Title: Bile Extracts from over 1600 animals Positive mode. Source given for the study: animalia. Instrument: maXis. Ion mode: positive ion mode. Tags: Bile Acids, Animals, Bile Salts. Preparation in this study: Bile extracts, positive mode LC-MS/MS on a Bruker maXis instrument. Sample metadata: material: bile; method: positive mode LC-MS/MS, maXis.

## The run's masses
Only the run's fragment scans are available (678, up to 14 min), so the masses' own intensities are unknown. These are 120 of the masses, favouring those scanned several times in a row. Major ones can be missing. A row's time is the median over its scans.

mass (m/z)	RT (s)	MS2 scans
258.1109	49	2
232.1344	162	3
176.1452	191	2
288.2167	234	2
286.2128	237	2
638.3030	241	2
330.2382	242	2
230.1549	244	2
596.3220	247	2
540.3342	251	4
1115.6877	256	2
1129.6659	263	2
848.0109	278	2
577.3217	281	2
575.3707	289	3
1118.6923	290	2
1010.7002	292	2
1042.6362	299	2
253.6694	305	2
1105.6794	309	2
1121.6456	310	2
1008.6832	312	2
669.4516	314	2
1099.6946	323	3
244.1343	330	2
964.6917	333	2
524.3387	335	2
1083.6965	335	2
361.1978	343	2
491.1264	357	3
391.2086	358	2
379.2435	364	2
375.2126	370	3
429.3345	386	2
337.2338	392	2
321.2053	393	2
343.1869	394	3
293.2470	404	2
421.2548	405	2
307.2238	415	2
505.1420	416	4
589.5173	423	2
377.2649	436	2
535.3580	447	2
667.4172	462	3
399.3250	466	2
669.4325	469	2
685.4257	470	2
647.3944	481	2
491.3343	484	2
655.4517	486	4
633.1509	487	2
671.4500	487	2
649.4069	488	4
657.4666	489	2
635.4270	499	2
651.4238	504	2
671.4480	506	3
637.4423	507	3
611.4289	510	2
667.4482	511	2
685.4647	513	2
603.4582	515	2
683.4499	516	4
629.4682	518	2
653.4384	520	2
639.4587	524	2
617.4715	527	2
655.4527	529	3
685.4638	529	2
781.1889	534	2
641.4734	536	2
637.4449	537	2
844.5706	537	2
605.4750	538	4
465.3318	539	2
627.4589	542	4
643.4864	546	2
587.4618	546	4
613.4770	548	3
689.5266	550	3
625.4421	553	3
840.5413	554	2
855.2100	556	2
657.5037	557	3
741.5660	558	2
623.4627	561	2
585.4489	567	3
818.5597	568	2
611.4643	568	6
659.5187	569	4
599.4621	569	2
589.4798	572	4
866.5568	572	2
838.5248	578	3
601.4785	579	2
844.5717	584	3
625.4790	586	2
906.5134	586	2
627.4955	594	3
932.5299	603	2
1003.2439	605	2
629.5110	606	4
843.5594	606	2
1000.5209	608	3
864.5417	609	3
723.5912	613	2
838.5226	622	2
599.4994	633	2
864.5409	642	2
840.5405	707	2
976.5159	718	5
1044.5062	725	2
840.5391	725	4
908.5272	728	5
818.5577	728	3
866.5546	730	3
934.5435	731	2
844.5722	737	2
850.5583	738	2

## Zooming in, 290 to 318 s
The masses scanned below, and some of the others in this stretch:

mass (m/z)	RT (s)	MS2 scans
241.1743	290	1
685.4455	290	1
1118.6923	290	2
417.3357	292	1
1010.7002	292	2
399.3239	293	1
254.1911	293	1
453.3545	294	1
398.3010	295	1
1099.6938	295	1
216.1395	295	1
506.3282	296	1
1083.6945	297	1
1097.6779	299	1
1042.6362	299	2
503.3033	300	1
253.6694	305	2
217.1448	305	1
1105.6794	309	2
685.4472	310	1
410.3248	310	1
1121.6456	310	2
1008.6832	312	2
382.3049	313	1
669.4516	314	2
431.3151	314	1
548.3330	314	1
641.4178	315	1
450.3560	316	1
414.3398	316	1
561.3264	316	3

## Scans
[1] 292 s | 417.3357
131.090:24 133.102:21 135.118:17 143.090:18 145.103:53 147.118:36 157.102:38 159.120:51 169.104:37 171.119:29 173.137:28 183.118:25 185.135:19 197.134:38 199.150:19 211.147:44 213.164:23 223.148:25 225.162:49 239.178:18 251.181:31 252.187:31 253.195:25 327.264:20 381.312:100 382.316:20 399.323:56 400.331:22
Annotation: Composition C27H45O3+; not identified further.

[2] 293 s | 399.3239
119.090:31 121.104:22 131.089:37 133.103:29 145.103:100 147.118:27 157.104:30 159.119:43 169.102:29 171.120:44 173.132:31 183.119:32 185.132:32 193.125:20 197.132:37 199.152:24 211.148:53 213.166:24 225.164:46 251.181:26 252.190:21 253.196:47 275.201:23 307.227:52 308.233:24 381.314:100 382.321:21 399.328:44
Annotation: Ion formula probably C27H43O2+. Some main peaks are unassigned, so the spectrum may be mixed.

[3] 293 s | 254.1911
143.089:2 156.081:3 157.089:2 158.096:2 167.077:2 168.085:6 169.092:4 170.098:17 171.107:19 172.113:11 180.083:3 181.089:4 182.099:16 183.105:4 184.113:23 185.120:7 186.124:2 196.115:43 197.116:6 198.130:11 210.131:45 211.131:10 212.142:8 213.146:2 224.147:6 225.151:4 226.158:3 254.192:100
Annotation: Precursor loses C4H8 to 198.130. Small ions: 156.081 C11H10N+.

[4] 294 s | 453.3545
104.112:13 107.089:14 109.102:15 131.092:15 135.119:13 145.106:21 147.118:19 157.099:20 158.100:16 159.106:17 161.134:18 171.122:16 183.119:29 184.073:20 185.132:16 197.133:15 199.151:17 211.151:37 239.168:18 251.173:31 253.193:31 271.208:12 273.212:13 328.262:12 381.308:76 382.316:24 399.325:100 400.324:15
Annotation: Composition C27H49O5+; not identified further. Some main peaks are unassigned, so the spectrum may be mixed.

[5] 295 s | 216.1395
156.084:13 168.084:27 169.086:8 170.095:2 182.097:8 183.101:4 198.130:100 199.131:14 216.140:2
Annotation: Formula candidates: C11H22NOS+ 0.73. If right, neutral C11H21NOS, [M+H]+. Assuming C11H22NOS+: fragments: 198.130 C11H20NS+, 168.084 C9H14NS+, 156.084 C8H14NS+. Precursor loses H2O to 198.130.

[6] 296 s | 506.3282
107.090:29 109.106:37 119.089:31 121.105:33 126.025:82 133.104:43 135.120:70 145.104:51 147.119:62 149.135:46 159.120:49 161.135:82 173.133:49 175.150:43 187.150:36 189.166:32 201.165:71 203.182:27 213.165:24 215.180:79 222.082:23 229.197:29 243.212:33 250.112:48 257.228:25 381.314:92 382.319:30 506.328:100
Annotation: Ion C29H48NO4S+, likely [M+H-2H2O]+ of C29H51NO6S; structure open. (p = 0.92). Likely class: Steroids and steroid derivatives.
Possible structures for C29H51NO6S [M+H-2H2O]+ (probability): 0.48 3alpha,7alpha-dihydroxy-5beta-cholestan-26-oyl taurine, CC(CCCC(C)C1CCC2C3C(O)CC4CC(O)CCC4(C)C3CCC12C)C(=O)NCCS(=O)(=O)O | 0.52 not listed
Annotated peaks: m/z 506.328 C29H48NO4S+ precursor | m/z 381.314 C27H41O+ | m/z 250.112 C10H20NO4S+ | m/z 215.180 C16H23+ | m/z 203.182 C12H27S+ | m/z 201.165 C15H21+ | m/z 189.166 C11H25S+ | m/z 175.150 C10H23S+ | m/z 173.133 C13H17+ | m/z 161.135 C9H21S+ | m/z 159.120 C9H19S+ | m/z 147.119 C8H19S+ | m/z 145.104 C8H17S+ | m/z 133.104 C7H17S+ | m/z 119.089 C6H15S+

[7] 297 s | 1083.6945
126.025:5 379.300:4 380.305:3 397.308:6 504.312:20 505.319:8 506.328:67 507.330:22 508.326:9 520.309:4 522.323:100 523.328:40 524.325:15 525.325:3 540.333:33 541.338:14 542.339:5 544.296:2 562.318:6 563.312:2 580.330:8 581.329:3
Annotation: Appears at about the same time as scan 6, and together they fit one molecule, C29H51NO6S, as [M+H-2H2O]+ there and [2M+H]+ here. The ion is then C58H103N2O12S2+.

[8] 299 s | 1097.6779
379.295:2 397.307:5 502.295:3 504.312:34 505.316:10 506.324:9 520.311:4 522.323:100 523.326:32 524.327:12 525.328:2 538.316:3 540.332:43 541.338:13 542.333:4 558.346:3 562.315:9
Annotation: Composition C52H104N2NaO16P2+; not identified further. Another ion of the same compound would help confirm this. Some main peaks are unassigned, so the spectrum may be mixed.

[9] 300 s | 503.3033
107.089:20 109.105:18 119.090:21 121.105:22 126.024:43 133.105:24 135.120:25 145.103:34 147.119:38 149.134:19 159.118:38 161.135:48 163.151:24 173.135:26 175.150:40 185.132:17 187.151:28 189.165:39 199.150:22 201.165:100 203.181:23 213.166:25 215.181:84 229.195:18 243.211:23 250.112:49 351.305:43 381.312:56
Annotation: Ion C26H47O7S+, likely [M+H]+ of C26H46O7S; structure open. (p = 0.83). Likely class: Steroids and steroid derivatives. A better scan would help confirm this.
Possible structures for C26H46O7S [M+H]+ (probability): 0.16 CCC1C(O)C2C3CCC(C(C)CCCOS(=O)(=O)O)C3(C)CC(O)C2C2(C)CCC(O)CC12 | 0.04 CC(CCC(CCO)OS(=O)(=O)O)C1CCC2C3C(O)CC4CC(O)CCC4(C)C3CCC12C (in silico) | 0.80 not listed
Annotated peaks: m/z 351.305 C23H43S+ | m/z 243.211 C18H27+ | m/z 229.195 C17H25+ | m/z 213.166 C13H25S+ | m/z 203.181 C12H27S+ | m/z 189.165 C14H21+ | m/z 187.151 C11H23S+ | m/z 185.132 C14H17+ | m/z 175.150 C10H23S+ | m/z 173.135 C10H21S+ | m/z 161.135 C9H21S+ | m/z 159.118 C12H15+ | m/z 147.119 C8H19S+ | m/z 145.103 C8H17S+ | m/z 133.105 C7H17S+ | m/z 119.090 C6H15S+

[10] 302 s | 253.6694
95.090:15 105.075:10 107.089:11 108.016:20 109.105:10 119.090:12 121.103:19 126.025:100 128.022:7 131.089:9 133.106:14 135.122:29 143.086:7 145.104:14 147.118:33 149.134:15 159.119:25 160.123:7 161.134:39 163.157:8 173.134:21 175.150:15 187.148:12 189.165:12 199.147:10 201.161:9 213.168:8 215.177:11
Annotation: No confident match or formula.

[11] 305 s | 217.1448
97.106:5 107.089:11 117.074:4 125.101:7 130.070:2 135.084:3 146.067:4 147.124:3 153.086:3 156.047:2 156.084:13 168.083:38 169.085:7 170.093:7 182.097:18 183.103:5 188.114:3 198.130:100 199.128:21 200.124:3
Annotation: Ion formula probably C11H21O4+. A better scan would help confirm this. Some main peaks are unassigned, so the spectrum may be mixed.

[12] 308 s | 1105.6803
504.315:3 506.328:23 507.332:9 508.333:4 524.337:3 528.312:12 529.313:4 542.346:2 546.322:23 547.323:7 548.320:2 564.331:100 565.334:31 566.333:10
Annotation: Ion formula probably C58H102N2NaO12S2+. Some main peaks are unassigned, so the spectrum may be mixed.

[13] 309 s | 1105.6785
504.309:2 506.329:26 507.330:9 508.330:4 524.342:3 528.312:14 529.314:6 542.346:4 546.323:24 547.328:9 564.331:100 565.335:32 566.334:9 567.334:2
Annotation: Ion formula probably C58H102N2NaO12S2+. Some main peaks are unassigned, so the spectrum may be mixed.

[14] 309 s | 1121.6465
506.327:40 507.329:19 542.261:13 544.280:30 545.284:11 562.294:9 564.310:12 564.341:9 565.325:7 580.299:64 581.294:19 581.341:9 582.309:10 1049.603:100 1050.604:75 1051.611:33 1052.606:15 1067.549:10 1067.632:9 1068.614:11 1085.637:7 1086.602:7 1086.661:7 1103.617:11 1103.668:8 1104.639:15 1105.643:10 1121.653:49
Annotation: Ion formula probably C58H102KN2O12S2+. Another ion of the same compound would help confirm this. (p = 0.84).
Annotated peaks: m/z 1121.653 C58H102KN2O12S2+ precursor | m/z 1068.614 C55H99KNO12S2+ loss of C3H3N | m/z 1050.604 C55H97KNO11S2+ loss of C3H5NO | m/z 1049.603 C58H94KN2O8S2+

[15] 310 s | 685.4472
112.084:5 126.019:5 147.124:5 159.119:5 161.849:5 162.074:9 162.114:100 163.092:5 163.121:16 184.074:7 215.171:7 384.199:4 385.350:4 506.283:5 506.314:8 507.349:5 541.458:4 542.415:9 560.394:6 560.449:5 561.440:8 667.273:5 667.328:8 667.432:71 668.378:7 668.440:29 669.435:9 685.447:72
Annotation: Small ions: 147.124 C5H15N4O+, 126.019 C5H4NO3+.

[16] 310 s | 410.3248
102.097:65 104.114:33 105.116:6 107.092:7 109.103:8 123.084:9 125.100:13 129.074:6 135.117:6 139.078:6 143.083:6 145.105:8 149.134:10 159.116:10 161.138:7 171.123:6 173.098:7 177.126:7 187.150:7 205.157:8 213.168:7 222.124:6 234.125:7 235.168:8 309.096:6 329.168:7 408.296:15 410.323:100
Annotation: Composition C24H44NO4+; not identified further. A better scan would help confirm this.

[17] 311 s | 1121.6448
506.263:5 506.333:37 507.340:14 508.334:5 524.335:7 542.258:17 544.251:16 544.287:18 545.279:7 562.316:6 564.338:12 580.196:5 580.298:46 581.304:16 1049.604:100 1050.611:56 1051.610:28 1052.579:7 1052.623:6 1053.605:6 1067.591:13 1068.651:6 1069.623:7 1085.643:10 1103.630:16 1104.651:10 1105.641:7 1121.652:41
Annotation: Ion formula probably C58H102KN2O12S2+. Another ion of the same compound would help confirm this. (p = 0.84).
Annotated peaks: m/z 1121.652 C58H102KN2O12S2+ precursor | m/z 1103.630 C58H100KN2O11S2+ loss of H2O | m/z 1050.611 C55H97KNO11S2+ loss of C3H5NO | m/z 1049.604 C58H94KN2O8S2+

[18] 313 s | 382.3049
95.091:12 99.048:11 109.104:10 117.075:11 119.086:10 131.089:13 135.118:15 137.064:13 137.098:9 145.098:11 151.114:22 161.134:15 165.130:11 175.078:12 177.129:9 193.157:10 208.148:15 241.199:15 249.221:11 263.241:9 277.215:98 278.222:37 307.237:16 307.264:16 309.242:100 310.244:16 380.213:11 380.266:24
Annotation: Formula candidates: C21H40N3O3+ 0.14. Small ions: 119.086 C9H11+.

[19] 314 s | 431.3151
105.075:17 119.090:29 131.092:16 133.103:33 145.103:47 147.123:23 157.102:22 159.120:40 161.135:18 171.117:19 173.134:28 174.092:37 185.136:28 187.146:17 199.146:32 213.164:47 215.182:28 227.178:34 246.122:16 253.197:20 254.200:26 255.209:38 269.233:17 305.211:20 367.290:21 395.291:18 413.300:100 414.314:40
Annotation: Composition C27H43O4+; not identified further. A better scan would help confirm this. Some main peaks are unassigned, so the spectrum may be mixed.

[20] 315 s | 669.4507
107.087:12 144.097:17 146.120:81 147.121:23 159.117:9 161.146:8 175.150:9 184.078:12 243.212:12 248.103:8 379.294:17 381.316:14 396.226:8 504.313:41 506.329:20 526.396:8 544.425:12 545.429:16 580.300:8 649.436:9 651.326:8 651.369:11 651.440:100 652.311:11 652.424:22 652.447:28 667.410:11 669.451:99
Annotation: Precursor loses NH3 to 652.424, H2O to 651.440. Small ions: 159.117 C12H15+, 107.087 C8H11+.

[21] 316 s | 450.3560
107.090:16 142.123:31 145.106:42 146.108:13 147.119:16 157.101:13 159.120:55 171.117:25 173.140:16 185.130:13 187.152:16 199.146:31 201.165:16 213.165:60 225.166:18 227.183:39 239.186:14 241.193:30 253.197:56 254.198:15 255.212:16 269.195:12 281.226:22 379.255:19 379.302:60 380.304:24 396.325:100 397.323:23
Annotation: Composition C27H48NO4+; not identified further. Another ion of the same compound would help confirm this.

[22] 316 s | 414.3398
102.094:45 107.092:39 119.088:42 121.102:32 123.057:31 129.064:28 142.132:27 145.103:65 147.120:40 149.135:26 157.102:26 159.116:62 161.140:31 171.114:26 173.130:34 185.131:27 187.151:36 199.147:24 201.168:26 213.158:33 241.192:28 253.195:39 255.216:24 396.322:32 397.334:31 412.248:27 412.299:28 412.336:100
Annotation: Composition C27H44NO2+; not identified further. A better scan would help confirm this.

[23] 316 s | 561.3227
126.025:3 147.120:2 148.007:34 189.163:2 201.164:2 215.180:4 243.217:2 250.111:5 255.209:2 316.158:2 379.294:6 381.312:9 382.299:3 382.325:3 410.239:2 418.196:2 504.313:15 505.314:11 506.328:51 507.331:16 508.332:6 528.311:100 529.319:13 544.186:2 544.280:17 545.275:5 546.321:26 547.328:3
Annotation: Ion formula probably C33H46NaO6+. Another ion of the same compound would help confirm this. Some main peaks are unassigned, so the spectrum may be mixed.

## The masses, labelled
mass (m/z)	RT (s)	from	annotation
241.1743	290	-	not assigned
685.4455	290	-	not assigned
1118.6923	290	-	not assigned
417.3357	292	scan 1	probably C27H45O3+
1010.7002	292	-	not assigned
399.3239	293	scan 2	tentatively C27H43O2+ (the spectrum may be mixed)
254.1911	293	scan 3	not assigned
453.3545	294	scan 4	probably C27H49O5+ (the spectrum may be mixed)
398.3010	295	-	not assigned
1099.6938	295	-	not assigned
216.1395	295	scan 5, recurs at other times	not assigned (perhaps background, or a peak's tail)
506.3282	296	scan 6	probably C29H51NO6S [M+H-2H2O]+
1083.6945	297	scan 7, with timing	probably [2M+H]+ of the molecule that gives 506.3282 (C29H51NO6S)
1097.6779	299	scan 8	probably C52H104N2NaO16P2+ (the spectrum may be mixed)
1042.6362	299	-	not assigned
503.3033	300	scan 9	probably C26H46O7S [M+H]+
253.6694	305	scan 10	not assigned
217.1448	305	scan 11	tentatively C11H21O4+ (the spectrum may be mixed)
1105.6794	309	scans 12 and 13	tentatively C58H102N2NaO12S2+ (the spectrum may be mixed)
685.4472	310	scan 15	not assigned
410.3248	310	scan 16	probably C24H44NO4+
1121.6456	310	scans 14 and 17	tentatively C58H102KN2O12S2+
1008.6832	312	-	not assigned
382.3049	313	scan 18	not assigned
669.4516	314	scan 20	not assigned
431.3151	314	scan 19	probably C27H43O4+ (the spectrum may be mixed)
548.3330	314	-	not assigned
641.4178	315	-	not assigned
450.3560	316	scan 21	probably C27H48NO4+
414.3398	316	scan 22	probably C27H44NO2+
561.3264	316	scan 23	tentatively C33H46NaO6+ (the spectrum may be mixed)

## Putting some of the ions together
- At 296 s, 2 masses probably come from one molecule, C29H51NO6S: 506.3282 [M+H-2H2O]+ and 1083.6945 [2M+H]+.